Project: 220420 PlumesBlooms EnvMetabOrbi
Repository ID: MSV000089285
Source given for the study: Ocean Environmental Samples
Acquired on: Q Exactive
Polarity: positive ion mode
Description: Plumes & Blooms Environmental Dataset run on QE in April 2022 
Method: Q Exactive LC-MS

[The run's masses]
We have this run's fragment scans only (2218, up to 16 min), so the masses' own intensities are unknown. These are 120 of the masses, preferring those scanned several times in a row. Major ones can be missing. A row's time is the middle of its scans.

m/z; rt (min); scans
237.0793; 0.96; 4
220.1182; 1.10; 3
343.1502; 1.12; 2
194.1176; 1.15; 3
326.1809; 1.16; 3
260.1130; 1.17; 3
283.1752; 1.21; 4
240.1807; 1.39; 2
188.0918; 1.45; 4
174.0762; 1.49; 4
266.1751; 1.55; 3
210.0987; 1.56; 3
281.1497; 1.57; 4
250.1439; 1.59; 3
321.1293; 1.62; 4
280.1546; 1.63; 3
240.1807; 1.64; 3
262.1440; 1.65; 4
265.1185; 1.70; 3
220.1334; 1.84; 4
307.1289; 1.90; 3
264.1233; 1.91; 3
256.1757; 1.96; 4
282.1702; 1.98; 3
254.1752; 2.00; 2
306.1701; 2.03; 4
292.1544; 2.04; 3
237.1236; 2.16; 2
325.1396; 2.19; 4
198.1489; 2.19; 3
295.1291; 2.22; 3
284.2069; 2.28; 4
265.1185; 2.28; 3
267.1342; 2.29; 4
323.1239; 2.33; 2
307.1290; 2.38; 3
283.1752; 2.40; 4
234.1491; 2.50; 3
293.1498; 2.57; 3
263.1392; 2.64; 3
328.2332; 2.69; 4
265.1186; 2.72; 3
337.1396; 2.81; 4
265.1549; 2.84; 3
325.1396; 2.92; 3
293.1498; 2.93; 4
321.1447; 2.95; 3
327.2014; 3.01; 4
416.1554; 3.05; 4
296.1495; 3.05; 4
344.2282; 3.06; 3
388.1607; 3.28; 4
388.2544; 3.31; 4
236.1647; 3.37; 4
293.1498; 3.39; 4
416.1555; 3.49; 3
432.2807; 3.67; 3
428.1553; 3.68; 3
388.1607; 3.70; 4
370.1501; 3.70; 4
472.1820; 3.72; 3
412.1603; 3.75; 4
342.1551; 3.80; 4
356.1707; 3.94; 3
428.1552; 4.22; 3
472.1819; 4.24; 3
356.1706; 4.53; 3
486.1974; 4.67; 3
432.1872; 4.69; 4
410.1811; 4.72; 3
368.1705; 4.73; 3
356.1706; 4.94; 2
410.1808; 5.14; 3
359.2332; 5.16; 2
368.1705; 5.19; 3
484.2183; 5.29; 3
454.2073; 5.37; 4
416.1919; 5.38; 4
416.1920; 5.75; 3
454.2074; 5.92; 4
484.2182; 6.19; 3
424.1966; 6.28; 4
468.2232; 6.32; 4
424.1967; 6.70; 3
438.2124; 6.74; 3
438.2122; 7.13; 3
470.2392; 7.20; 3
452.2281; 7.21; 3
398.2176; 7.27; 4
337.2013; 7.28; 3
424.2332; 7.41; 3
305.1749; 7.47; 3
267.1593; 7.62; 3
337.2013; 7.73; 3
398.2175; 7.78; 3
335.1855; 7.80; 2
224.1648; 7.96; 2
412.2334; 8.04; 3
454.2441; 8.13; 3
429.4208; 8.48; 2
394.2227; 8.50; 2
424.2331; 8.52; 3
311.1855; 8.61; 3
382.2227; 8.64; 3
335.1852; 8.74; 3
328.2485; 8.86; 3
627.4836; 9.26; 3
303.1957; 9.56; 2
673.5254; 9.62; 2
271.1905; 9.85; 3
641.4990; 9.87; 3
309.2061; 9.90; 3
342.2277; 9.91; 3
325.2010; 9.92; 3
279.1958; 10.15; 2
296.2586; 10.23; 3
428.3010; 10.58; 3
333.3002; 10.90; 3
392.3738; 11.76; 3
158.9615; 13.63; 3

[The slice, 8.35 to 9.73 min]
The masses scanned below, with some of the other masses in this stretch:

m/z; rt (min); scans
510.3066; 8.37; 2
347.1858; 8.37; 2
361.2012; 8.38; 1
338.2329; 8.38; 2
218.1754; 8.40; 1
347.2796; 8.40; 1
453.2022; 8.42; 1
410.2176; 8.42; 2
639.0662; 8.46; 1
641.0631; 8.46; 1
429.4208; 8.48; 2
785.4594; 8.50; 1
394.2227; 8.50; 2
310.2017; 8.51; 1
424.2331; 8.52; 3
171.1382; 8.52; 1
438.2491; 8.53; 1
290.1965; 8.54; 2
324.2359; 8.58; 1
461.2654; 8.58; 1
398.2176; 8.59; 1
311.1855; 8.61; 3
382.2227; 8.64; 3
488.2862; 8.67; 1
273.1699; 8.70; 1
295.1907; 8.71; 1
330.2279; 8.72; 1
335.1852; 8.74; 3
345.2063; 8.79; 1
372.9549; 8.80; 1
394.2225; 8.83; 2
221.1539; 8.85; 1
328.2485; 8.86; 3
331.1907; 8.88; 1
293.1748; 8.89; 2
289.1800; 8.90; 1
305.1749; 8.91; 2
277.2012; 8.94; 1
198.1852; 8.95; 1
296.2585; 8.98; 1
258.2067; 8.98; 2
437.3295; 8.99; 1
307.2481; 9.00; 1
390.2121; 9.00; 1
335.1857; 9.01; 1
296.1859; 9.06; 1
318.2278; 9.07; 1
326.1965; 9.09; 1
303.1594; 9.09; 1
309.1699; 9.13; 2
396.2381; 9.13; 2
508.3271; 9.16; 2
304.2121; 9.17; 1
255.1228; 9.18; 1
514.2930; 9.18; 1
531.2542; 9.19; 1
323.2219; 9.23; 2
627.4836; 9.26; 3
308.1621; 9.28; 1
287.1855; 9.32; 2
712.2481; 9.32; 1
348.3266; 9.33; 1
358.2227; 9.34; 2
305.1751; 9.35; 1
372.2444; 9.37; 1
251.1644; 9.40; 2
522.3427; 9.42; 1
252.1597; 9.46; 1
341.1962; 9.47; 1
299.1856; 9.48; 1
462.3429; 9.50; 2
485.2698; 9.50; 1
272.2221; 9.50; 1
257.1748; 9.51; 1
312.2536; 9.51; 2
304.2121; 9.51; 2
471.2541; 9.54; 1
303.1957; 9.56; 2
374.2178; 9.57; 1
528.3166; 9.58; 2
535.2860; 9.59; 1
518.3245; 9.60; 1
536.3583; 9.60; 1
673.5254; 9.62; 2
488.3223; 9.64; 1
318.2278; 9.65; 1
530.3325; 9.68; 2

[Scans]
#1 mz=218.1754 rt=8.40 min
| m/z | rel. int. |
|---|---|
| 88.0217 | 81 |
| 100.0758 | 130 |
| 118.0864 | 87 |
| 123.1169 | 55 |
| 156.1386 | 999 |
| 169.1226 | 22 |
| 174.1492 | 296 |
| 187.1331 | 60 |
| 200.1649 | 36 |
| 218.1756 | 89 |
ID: Composition C11H24NO3+; not identified further.
Annotated peaks:
- m/z 100.0758 C5H10NO+
- m/z 118.0864 C5H12NO2+
- m/z 123.1169 C9H15+
- m/z 156.1386 C9H18NO+ (C2H6O2 lost)
- m/z 174.1492 C9H20NO2+ (C2H4O lost)
- m/z 187.1331 C10H19O3+ (CH5N lost)
- m/z 218.1756 C11H24NO3+ (precursor)

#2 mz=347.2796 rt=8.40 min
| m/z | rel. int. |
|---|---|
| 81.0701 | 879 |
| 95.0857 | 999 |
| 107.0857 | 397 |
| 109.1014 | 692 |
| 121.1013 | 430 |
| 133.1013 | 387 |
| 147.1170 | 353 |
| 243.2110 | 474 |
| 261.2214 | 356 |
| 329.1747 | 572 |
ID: Likely formula C19H38O5 ([M+H]+, ion C19H39O5+).
Annotated peaks:
- m/z 81.0701 C6H9+
- m/z 95.0857 C7H11+
- m/z 107.0857 C8H11+
- m/z 109.1014 C8H13+
- m/z 121.1013 C9H13+
- m/z 133.1013 C10H13+
- m/z 147.1170 C11H15+
- m/z 243.2110 C18H27+
- m/z 261.2214 C18H29O+
Chance of each structure for C19H38O5 [M+H]+:
- methyl 9,10,18-trihydroxyoctadecanoate, COC(=O)CCCCCCCC(O)C(O)CCCCCCCCO, p=0.04
- 9,18-dihydroxy-10-methoxyoctadecanoic acid, COC(CCCCCCCCO)C(O)CCCCCCCC(=O)O, p=0.04
- 10,18-dihydroxy-9-methoxyoctadecanoic acid, COC(CCCCCCCC(=O)O)C(O)CCCCCCCCO, p=0.04
- not listed, p=0.88

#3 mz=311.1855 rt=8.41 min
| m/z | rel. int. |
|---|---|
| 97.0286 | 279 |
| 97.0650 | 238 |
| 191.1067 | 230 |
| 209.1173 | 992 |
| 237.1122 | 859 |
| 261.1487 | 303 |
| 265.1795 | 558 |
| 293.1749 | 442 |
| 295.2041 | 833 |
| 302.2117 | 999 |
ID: Tentative composition C17H27O5+.
Annotated peaks:
- m/z 97.0286 C5H5O2+
- m/z 97.0650 C6H9O+
- m/z 191.1067 C12H15O2+
- m/z 209.1173 C12H17O3+
- m/z 237.1122 C13H17O4+ (C4H10O lost)
- m/z 261.1487 C16H21O3+
- m/z 265.1795 C16H25O3+ (CH2O2 lost)
- m/z 293.1749 C17H25O4+ (H2O lost)

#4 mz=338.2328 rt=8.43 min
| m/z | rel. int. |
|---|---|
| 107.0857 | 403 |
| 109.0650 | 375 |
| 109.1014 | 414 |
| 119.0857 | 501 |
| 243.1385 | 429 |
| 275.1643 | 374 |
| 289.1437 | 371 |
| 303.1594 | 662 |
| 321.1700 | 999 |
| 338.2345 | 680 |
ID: Composition C19H32NO4+; not identified further.
Annotated peaks:
- m/z 107.0857 C8H11+
- m/z 109.0650 C7H9O+
- m/z 109.1014 C8H13+
- m/z 119.0857 C9H11+
- m/z 243.1385 C16H19O2+
- m/z 275.1643 C17H23O3+
- m/z 338.2345 C19H32NO4+ (precursor)

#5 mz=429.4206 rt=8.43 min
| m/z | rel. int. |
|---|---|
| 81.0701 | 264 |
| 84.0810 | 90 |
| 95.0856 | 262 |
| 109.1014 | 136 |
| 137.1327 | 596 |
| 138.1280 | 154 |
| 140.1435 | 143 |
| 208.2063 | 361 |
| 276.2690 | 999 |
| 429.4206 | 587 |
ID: [M+H]+ of C29H52N2; a weak lead is CC(C)=CCNCCCCN(CC=C(C)C)CC1C(C)=CCC2C(C)(C)CCCC12C or something close to it.
Annotated peaks:
- m/z 81.0701 C6H9+
- m/z 84.0810 C5H10N+
- m/z 95.0856 C7H11+
- m/z 109.1014 C8H13+
- m/z 137.1327 C10H17+
- m/z 138.1280 C9H16N+
- m/z 140.1435 C9H18N+
- m/z 208.2063 C14H26N+
- m/z 276.2690 C19H34N+
- m/z 429.4206 C29H53N2+ (precursor)
Chance of each structure for C29H52N2 [M+H]+:
- CC(C)=CCNCCCCN(CC=C(C)C)CC1C(C)=CCC2C(C)(C)CCCC12C, p=0.19
- CC(C)=CCCC(C)=CCCC(C)=CCNCCCCNCC=C(C)CCC=C(C)C (in silico), p=0.10
- not listed, p=0.71

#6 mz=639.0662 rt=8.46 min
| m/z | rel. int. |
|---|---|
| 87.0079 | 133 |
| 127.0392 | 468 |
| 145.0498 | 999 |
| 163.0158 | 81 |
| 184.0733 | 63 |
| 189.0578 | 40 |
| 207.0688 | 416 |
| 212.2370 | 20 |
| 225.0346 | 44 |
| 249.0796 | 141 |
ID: Low-mass fragments fit 145.0498 C6H9O4+, 127.0392 C6H7O3+, 87.0079 C3H3O3+.

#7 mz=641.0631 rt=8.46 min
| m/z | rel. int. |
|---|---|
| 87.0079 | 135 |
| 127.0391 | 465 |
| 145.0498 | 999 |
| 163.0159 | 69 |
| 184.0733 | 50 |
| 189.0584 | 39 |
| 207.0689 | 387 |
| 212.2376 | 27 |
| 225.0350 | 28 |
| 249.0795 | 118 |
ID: Low-mass fragments fit 145.0498 C6H9O4+, 127.0391 C6H7O3+, 87.0079 C3H3O3+.

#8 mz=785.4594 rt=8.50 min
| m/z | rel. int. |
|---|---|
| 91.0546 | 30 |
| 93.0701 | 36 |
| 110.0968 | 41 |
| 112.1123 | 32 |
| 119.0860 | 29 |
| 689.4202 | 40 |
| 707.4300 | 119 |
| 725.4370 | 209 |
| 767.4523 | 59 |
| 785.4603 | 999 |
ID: Tentative composition C43H65N2O11+.
Annotated peaks:
- m/z 91.0546 C7H7+
- m/z 93.0701 C7H9+
- m/z 110.0968 C7H12N+
- m/z 112.1123 C7H14N+
- m/z 119.0860 C9H11+
- m/z 725.4370 C41H61N2O9+ (C2H4O2 lost)
- m/z 785.4603 C43H65N2O11+ (precursor)

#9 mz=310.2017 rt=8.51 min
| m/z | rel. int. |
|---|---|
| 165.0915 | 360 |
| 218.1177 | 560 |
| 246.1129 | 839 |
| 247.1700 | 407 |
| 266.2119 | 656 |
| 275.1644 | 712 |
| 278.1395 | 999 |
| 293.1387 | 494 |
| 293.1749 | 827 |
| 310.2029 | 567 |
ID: Composition C17H28NO4+; not identified further.
Annotated peaks:
- m/z 165.0915 C10H13O2+
- m/z 247.1700 C16H23O2+ (CH5NO2 lost)
- m/z 266.2119 C16H28NO2+ (CO2 lost)
- m/z 275.1644 C17H23O3+ (H2O + NH3 lost)
- m/z 293.1749 C17H25O4+ (NH3 lost)
- m/z 310.2029 C17H28NO4+ (precursor)

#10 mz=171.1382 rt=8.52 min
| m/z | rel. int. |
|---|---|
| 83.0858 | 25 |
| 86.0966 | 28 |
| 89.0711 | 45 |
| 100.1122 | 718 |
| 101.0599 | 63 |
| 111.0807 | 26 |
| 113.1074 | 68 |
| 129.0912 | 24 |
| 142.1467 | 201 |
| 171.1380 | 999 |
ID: Likely formula C10H18O2 ([M+H]+, ion C10H19O2+).

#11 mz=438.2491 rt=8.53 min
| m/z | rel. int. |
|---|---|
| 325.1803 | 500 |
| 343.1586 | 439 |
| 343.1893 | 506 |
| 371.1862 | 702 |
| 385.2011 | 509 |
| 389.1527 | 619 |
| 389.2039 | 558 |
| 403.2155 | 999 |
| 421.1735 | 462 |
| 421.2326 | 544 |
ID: Likely formula C23H32O7 ([M+NH4]+, ion C23H36NO7+).
Annotated peaks:
- m/z 325.1803 C21H25O3+
- m/z 371.1862 C22H27O5+
- m/z 385.2011 C23H29O5+ (2 H2O + NH3 lost)

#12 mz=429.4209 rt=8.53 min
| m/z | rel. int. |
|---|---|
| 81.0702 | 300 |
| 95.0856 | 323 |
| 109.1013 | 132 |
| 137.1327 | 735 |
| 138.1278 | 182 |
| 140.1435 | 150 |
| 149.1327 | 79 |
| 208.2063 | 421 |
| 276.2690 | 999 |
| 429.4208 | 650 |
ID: [M+H]+ of C29H52N2; a weak lead is CC(C)=CCNCCCCN(CC=C(C)C)CC1C(C)=CCC2C(C)(C)CCCC12C or something close to it.
Annotated peaks:
- m/z 81.0702 C6H9+
- m/z 95.0856 C7H11+
- m/z 109.1013 C8H13+
- m/z 137.1327 C10H17+
- m/z 138.1278 C9H16N+
- m/z 140.1435 C9H18N+
- m/z 149.1327 C11H17+
- m/z 208.2063 C14H26N+
- m/z 276.2690 C19H34N+
- m/z 429.4208 C29H53N2+ (precursor)
Chance of each structure for C29H52N2 [M+H]+:
- CC(C)=CCNCCCCN(CC=C(C)C)CC1C(C)=CCC2C(C)(C)CCCC12C, p=0.19
- CC(C)=CCCC(C)=CCCC(C)=CCNCCCCNCC=C(C)CCC=C(C)C (in silico), p=0.10
- not listed, p=0.71

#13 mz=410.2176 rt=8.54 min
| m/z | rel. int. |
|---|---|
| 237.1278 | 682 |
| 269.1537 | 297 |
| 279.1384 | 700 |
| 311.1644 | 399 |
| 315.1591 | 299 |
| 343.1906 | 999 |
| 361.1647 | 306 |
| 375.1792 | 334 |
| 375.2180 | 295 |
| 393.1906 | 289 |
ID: Likely formula C21H28O7 ([M+NH4]+, ion C21H32NO7+). This scan alone may not settle the call.
Annotated peaks:
- m/z 269.1537 C18H21O2+
- m/z 279.1384 C19H19O2+
- m/z 311.1644 C20H23O3+
- m/z 315.1591 C19H23O4+
- m/z 361.1647 C20H25O6+
- m/z 393.1906 C21H29O7+ (NH3 lost)

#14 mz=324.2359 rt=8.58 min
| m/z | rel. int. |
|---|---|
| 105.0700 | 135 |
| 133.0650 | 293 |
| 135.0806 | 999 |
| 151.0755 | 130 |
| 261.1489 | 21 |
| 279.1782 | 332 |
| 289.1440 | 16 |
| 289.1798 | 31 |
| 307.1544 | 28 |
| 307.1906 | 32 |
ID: Tentative composition C19H34NOS+.
Annotated peaks:
- m/z 105.0700 C8H9+
- m/z 133.0650 C9H9O+
- m/z 135.0806 C9H11O+
- m/z 279.1782 C17H27OS+ (C2H7N lost)

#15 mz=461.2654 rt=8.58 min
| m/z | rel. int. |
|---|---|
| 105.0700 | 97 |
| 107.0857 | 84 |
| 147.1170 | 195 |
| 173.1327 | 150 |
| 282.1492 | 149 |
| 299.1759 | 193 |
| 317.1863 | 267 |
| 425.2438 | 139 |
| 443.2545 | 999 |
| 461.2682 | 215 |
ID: Tentative composition C25H37N2O6+.
Annotated peaks:
- m/z 105.0700 C8H9+
- m/z 107.0857 C8H11+
- m/z 147.1170 C11H15+
- m/z 173.1327 C13H17+
- m/z 282.1492 C18H20NO2+
- m/z 299.1759 C18H23N2O2+
- m/z 317.1863 C18H25N2O3+
- m/z 425.2438 C25H33N2O4+ (2 H2O lost)
- m/z 443.2545 C25H35N2O5+ (H2O lost)
- m/z 461.2682 C25H37N2O6+ (precursor)

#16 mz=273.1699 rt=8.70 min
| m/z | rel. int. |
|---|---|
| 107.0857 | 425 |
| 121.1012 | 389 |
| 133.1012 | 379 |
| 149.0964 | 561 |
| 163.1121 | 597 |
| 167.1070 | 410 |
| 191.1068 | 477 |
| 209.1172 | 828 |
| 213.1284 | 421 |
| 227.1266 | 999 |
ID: Likely formula C14H24O5 ([M+H]+, ion C14H25O5+).
Annotated peaks:
- m/z 107.0857 C8H11+
- m/z 121.1012 C9H13+
- m/z 133.1012 C10H13+
- m/z 149.0964 C10H13O+
- m/z 163.1121 C11H15O+
- m/z 167.1070 C10H15O2+
- m/z 191.1068 C12H15O2+
- m/z 209.1172 C12H17O3+

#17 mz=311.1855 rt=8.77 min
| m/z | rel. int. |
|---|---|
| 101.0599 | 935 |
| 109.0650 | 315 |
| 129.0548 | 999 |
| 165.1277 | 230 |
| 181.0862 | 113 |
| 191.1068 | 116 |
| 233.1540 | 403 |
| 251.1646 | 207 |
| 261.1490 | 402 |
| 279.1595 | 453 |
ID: Composition C17H27O5+; not identified further.
Annotated peaks:
- m/z 101.0599 C5H9O2+
- m/z 109.0650 C7H9O+
- m/z 129.0548 C6H9O3+
- m/z 165.1277 C11H17O+
- m/z 181.0862 C10H13O3+
- m/z 191.1068 C12H15O2+
- m/z 233.1540 C15H21O2+ (C2H6O3 lost)
- m/z 251.1646 C15H23O3+ (C2H4O2 lost)
- m/z 261.1490 C16H21O3+
- m/z 279.1595 C16H23O4+ (CH4O lost)

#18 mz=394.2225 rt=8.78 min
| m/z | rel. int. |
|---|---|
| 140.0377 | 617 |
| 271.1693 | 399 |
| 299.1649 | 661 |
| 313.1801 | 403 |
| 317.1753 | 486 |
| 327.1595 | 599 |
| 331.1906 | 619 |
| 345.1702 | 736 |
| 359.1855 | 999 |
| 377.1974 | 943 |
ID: Likely formula C21H28O6 ([M+NH4]+, ion C21H32NO6+).
Annotated peaks:
- m/z 271.1693 C18H23O2+
- m/z 299.1649 C19H23O3+
- m/z 313.1801 C20H25O3+
- m/z 317.1753 C19H25O4+ (C2H7NO2 lost)
- m/z 327.1595 C20H23O4+
- m/z 331.1906 C20H27O4+ (CH5NO2 lost)
- m/z 345.1702 C20H25O5+
- m/z 359.1855 C21H27O5+ (H2O + NH3 lost)
- m/z 377.1974 C21H29O6+ (NH3 lost)

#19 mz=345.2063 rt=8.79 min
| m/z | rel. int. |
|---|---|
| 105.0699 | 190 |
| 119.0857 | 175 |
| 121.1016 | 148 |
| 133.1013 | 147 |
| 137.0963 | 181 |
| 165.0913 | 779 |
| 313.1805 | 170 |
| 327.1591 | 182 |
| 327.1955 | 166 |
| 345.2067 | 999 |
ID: Composition C21H29O4+; not identified further.
Annotated peaks:
- m/z 105.0699 C8H9+
- m/z 119.0857 C9H11+
- m/z 121.1016 C9H13+
- m/z 133.1013 C10H13+
- m/z 137.0963 C9H13O+
- m/z 165.0913 C10H13O2+
- m/z 313.1805 C20H25O3+ (CH4O lost)
- m/z 327.1955 C21H27O3+ (H2O lost)
- m/z 345.2067 C21H29O4+ (precursor)

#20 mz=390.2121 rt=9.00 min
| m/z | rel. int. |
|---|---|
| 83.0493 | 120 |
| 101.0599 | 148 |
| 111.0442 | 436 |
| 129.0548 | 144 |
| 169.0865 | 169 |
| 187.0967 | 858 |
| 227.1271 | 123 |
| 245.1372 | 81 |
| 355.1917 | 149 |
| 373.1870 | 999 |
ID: Composition C18H32NO8+; not identified further. This scan alone may not settle the call.
Annotated peaks:
- m/z 83.0493 C5H7O+
- m/z 101.0599 C5H9O2+
- m/z 111.0442 C6H7O2+
- m/z 129.0548 C6H9O3+
- m/z 169.0865 C9H13O3+
- m/z 187.0967 C9H15O4+
- m/z 227.1271 C12H19O4+
- m/z 373.1870 C18H29O8+ (NH3 lost)

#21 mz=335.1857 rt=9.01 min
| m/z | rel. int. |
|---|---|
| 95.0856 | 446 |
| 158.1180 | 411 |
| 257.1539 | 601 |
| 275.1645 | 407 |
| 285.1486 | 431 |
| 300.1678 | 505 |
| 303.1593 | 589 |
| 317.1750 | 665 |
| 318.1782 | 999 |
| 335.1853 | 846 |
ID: Composition C19H27O5+; not identified further.
Annotated peaks:
- m/z 95.0856 C7H11+
- m/z 257.1539 C17H21O2+ (C2H6O3 lost)
- m/z 275.1645 C17H23O3+ (C2H4O2 lost)
- m/z 285.1486 C18H21O3+
- m/z 303.1593 C18H23O4+ (CH4O lost)
- m/z 317.1750 C19H25O4+ (H2O lost)
- m/z 335.1853 C19H27O5+ (precursor)

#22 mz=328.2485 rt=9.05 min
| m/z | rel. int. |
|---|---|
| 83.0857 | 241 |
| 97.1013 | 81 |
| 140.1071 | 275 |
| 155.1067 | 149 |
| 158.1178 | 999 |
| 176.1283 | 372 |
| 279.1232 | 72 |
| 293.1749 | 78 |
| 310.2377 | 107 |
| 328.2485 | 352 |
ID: Likely CC(C)CC1NC(=O)CCCCCCCC(C)OC(=O)CC1O or a close isomer (C18H33NO4, [M+H]+).
Annotated peaks:
- m/z 83.0857 C6H11+
- m/z 97.1013 C7H13+
- m/z 140.1071 C8H14NO+
- m/z 155.1067 C9H15O2+
- m/z 158.1178 C8H16NO2+
- m/z 176.1283 C8H18NO3+
- m/z 310.2377 C18H32NO3+ (H2O lost)
- m/z 328.2485 C18H34NO4+ (precursor)

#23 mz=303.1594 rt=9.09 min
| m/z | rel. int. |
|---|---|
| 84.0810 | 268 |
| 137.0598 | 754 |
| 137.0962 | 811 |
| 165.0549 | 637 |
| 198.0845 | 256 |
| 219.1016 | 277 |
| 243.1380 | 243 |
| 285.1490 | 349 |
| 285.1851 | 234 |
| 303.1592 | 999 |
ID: Neutral losses: H2O to 285.1490, C2H4O2 to 243.1380. Low-mass fragments fit 137.0962 C9H13O+, 137.0598 C8H9O2+, 84.0810 C5H10N+. Possible markers: 84.0810 (lysine or pipecolate immonium).

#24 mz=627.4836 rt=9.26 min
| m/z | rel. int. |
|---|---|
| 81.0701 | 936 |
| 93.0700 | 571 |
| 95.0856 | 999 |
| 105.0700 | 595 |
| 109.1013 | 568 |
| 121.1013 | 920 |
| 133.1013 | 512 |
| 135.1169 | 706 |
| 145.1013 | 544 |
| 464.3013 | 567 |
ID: Likely formula C36H66O8 ([M+H]+, ion C36H67O8+).
Annotated peaks:
- m/z 81.0701 C6H9+
- m/z 93.0700 C7H9+
- m/z 95.0856 C7H11+
- m/z 105.0700 C8H9+
- m/z 109.1013 C8H13+
- m/z 121.1013 C9H13+
- m/z 133.1013 C10H13+
- m/z 135.1169 C10H15+
- m/z 145.1013 C11H13+

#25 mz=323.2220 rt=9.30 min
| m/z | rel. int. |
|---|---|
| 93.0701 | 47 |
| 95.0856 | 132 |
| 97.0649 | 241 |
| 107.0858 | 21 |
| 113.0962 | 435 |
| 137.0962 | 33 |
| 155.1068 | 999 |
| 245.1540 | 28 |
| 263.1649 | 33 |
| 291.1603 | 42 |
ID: Tentative composition C19H31O4+.
Annotated peaks:
- m/z 93.0701 C7H9+
- m/z 95.0856 C7H11+
- m/z 97.0649 C6H9O+
- m/z 113.0962 C7H13O+
- m/z 155.1068 C9H15O2+

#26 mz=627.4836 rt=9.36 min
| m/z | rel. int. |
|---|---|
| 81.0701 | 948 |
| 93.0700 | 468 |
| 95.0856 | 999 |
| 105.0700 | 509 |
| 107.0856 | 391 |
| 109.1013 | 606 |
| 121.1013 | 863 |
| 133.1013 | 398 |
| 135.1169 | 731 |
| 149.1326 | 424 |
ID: Likely formula C36H66O8 ([M+H]+, ion C36H67O8+).
Annotated peaks:
- m/z 81.0701 C6H9+
- m/z 93.0700 C7H9+
- m/z 95.0856 C7H11+
- m/z 105.0700 C8H9+
- m/z 107.0856 C8H11+
- m/z 109.1013 C8H13+
- m/z 121.1013 C9H13+
- m/z 133.1013 C10H13+
- m/z 135.1169 C10H15+
- m/z 149.1326 C11H17+

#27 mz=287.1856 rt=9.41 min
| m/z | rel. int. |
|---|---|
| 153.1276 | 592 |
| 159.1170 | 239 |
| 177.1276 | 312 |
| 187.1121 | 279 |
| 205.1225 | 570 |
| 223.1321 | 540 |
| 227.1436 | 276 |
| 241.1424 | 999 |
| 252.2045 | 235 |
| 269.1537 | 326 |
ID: Likely formula C15H26O5 ([M+H]+, ion C15H27O5+).
Annotated peaks:
- m/z 153.1276 C10H17O+
- m/z 159.1170 C12H15+
- m/z 177.1276 C12H17O+
- m/z 187.1121 C13H15O+
- m/z 205.1225 C13H17O2+
- m/z 223.1321 C13H19O3+

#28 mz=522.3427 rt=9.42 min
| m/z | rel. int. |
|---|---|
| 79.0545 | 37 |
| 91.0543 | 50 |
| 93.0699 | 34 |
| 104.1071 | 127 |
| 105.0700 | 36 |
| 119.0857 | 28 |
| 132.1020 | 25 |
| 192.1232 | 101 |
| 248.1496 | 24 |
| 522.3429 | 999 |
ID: Likely formula C29H47NO7 ([M+H]+, ion C29H48NO7+).
Annotated peaks:
- m/z 79.0545 C6H7+
- m/z 91.0543 C7H7+
- m/z 93.0699 C7H9+
- m/z 104.1071 C5H14NO+
- m/z 105.0700 C8H9+
- m/z 119.0857 C9H11+
- m/z 132.1020 C6H14NO2+
- m/z 192.1232 C8H18NO4+
- m/z 248.1496 C11H22NO5+
- m/z 522.3429 C29H48NO7+ (precursor)

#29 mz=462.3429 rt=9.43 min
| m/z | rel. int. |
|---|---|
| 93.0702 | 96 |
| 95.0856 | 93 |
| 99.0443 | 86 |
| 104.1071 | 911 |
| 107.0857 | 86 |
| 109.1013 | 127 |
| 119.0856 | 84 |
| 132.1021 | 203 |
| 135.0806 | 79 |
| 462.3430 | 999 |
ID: [M+H]+ of C24H47NO7; a weak lead is LDGCC 14:0, CCCCCCCCCCCCCC(=O)OCC(O)COC(OCC[N+](C)(C)C)C(=O)[O-] or something close to it.
Annotated peaks:
- m/z 93.0702 C7H9+
- m/z 95.0856 C7H11+
- m/z 99.0443 C5H7O2+
- m/z 104.1071 C5H14NO+
- m/z 107.0857 C8H11+
- m/z 109.1013 C8H13+
- m/z 119.0856 C9H11+
- m/z 132.1021 C6H14NO2+
- m/z 135.0806 C9H11O+
- m/z 462.3430 C24H48NO7+ (precursor)
Chance of each structure for C24H47NO7 [M+H]+:
- LDGCC 14:0, CCCCCCCCCCCCCC(=O)OCC(O)COC(OCC[N+](C)(C)C)C(=O)[O-], p=0.41
- not listed, p=0.59

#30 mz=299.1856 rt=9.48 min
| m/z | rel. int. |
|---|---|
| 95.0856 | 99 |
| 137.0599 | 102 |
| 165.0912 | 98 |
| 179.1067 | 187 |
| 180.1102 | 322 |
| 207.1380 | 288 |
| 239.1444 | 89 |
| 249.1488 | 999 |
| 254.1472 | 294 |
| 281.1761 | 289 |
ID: Likely formula C16H26O5 ([M+H]+, ion C16H27O5+).
Annotated peaks:
- m/z 95.0856 C7H11+
- m/z 137.0599 C8H9O2+
- m/z 165.0912 C10H13O2+
- m/z 179.1067 C11H15O2+
- m/z 207.1380 C13H19O2+ (C3H8O3 lost)
- m/z 249.1488 C15H21O3+

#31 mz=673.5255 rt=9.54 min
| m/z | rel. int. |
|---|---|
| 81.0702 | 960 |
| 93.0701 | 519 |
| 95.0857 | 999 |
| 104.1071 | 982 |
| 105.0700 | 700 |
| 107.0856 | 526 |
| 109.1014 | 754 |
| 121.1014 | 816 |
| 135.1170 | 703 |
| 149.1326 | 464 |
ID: Low-mass fragments fit 149.1326 C11H17+, 135.1170 C10H15+, 121.1014 C9H13+, 109.1014 C8H13+, 107.0856 C8H11+, 105.0700 C8H9+, 104.1071 C5H14NO+, 95.0857 C7H11+, 93.0701 C7H9+, 81.0702 C6H9+. Possible markers: 104.1071 (choline). Ranked ion formulas (unconfirmed): C39H69N4O5+ 0.11.

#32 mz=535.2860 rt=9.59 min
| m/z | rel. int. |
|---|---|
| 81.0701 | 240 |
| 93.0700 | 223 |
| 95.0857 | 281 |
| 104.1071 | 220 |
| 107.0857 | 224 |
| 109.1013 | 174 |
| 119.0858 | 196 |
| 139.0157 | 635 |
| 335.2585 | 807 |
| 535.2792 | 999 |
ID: Low-mass fragments fit 119.0858 C9H11+, 109.1013 C8H13+, 107.0857 C8H11+, 104.1071 C5H14NO+, 95.0857 C7H11+, 93.0700 C7H9+, 81.0701 C6H9+. Possible markers: 104.1071 (choline).

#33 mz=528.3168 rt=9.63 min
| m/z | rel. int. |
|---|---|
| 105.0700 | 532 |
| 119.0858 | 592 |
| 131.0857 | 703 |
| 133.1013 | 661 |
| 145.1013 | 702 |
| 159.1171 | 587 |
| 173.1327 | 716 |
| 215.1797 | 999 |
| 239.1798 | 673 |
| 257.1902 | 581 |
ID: Tentative composition C27H46NO9+.
Annotated peaks:
- m/z 105.0700 C8H9+
- m/z 119.0858 C9H11+
- m/z 131.0857 C10H11+
- m/z 133.1013 C10H13+
- m/z 145.1013 C11H13+
- m/z 159.1171 C12H15+
- m/z 173.1327 C13H17+
- m/z 215.1797 C16H23+
- m/z 239.1798 C18H23+
- m/z 257.1902 C18H25O+

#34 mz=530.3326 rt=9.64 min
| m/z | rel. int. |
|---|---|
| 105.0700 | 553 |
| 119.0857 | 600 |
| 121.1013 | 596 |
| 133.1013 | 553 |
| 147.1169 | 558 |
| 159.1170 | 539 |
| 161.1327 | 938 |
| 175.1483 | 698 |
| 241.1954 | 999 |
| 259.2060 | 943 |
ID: Ranked ion formulas (unconfirmed): C27H48NO9+ 0.88. Under C27H48NO9+: assigned product ions: 259.2060 C18H27O+, 241.1954 C18H25+, 175.1483 C13H19+, 161.1327 C12H17+, 159.1170 C12H15+, 147.1169 C11H15+, 133.1013 C10H13+, 121.1013 C9H13+, 119.0857 C9H11+, 105.0700 C8H9+.

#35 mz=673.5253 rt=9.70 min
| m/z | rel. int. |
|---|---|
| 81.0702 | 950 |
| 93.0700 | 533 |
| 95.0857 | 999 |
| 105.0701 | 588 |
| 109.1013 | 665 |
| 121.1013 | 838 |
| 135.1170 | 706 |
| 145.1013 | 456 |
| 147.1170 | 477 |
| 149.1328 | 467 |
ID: Ranked ion formulas (unconfirmed): C38H73O9+ 0.86. If right, neutral C38H72O9, [M+H]+. Under C38H73O9+: fragments: 149.1328 C11H17+, 147.1170 C11H15+, 145.1013 C11H13+, 135.1170 C10H15+, 121.1013 C9H13+, 109.1013 C8H13+, 105.0701 C8H9+, 95.0857 C7H11+, 93.0700 C7H9+, 81.0702 C6H9+.

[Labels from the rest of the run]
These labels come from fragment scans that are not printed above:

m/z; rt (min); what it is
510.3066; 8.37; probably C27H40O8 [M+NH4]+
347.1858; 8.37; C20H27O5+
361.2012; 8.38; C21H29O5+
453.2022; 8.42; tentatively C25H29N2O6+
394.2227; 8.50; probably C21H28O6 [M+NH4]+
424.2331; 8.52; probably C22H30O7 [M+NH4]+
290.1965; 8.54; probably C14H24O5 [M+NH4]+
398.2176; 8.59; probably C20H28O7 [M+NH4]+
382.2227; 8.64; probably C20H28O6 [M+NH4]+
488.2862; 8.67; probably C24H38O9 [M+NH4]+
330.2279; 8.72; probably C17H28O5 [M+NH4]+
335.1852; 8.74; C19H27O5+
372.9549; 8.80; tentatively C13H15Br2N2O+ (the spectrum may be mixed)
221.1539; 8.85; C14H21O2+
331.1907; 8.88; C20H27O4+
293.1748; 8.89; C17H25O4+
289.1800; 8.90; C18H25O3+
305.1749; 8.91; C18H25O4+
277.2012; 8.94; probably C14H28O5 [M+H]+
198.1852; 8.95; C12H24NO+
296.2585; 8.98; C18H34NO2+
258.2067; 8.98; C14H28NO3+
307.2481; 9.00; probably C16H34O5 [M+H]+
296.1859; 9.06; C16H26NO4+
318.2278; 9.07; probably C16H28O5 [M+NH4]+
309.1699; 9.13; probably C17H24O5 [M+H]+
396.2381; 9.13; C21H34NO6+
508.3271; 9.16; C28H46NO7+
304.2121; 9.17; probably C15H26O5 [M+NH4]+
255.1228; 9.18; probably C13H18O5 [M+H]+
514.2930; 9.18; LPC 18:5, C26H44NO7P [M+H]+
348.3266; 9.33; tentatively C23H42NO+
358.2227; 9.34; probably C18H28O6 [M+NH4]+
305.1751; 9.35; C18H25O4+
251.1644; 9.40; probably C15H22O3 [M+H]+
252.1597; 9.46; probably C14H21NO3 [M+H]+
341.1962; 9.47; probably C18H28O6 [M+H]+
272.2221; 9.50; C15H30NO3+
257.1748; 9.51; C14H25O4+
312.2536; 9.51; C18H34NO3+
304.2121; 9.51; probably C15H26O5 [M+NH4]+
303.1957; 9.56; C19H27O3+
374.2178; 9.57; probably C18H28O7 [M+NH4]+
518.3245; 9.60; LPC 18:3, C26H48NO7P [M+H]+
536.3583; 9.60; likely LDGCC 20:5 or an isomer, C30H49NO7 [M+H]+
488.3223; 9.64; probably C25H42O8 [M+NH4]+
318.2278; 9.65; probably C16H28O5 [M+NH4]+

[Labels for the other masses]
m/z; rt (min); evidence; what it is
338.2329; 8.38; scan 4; C19H32NO4+
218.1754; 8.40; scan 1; C11H24NO3+
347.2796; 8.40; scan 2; probably C19H38O5 [M+H]+
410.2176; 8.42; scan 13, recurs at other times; probably C21H28O7 [M+NH4]+ (perhaps background, or a peak's tail)
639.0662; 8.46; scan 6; not assigned
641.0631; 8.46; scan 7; not assigned
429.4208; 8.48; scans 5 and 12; tentatively CC(C)=CCNCCCCN(CC=C(C)C)CC1C(C)=CCC2C(C)(C)CCCC12C or an isomer, C29H52N2 [M+H]+
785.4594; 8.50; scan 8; tentatively C43H65N2O11+
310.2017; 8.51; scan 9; C17H28NO4+
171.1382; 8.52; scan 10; probably C10H18O2 [M+H]+
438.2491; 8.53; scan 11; probably C23H32O7 [M+NH4]+
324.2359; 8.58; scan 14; tentatively C19H34NOS+
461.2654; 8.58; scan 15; tentatively C25H37N2O6+
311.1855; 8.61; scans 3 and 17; tentatively C17H27O5+
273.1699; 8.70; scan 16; probably C14H24O5 [M+H]+
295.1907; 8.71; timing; probably [M+H-H2O]+ of the molecule that gives 330.2279 (C17H28O5)
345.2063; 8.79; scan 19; C21H29O4+
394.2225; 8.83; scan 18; probably C21H28O6 [M+NH4]+
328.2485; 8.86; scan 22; likely CC(C)CC1NC(=O)CCCCCCCC(C)OC(=O)CC1O or an isomer, C18H33NO4 [M+H]+
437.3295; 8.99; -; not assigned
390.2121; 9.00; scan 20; probably C18H32NO8+
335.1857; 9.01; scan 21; C19H27O5+
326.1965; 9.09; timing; probably [M+NH4]+ of the molecule that gives 309.1699 (C17H24O5)
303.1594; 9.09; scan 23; not assigned
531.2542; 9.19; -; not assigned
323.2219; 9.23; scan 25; tentatively C19H31O4+
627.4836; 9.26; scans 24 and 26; probably C36H66O8 [M+H]+
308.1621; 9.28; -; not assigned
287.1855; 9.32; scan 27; probably C15H26O5 [M+H]+
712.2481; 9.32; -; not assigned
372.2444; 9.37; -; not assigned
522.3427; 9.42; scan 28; probably C29H47NO7 [M+H]+
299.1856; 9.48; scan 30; probably C16H26O5 [M+H]+
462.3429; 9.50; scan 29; tentatively LDGCC 14:0 or an isomer, C24H47NO7 [M+H]+
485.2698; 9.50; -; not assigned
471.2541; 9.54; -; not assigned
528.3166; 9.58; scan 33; tentatively C27H46NO9+
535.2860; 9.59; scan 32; not assigned
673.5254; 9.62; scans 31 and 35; not assigned
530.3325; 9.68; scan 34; not assigned

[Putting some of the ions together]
- At 8.72 min, 2 masses probably come from one molecule, C17H28O5: 330.2279 [M+NH4]+ and 295.1907 [M+H-H2O]+.
- At 9.13 min, 2 masses probably come from one molecule, C17H24O5: 309.1699 [M+H]+ and 326.1965 [M+NH4]+.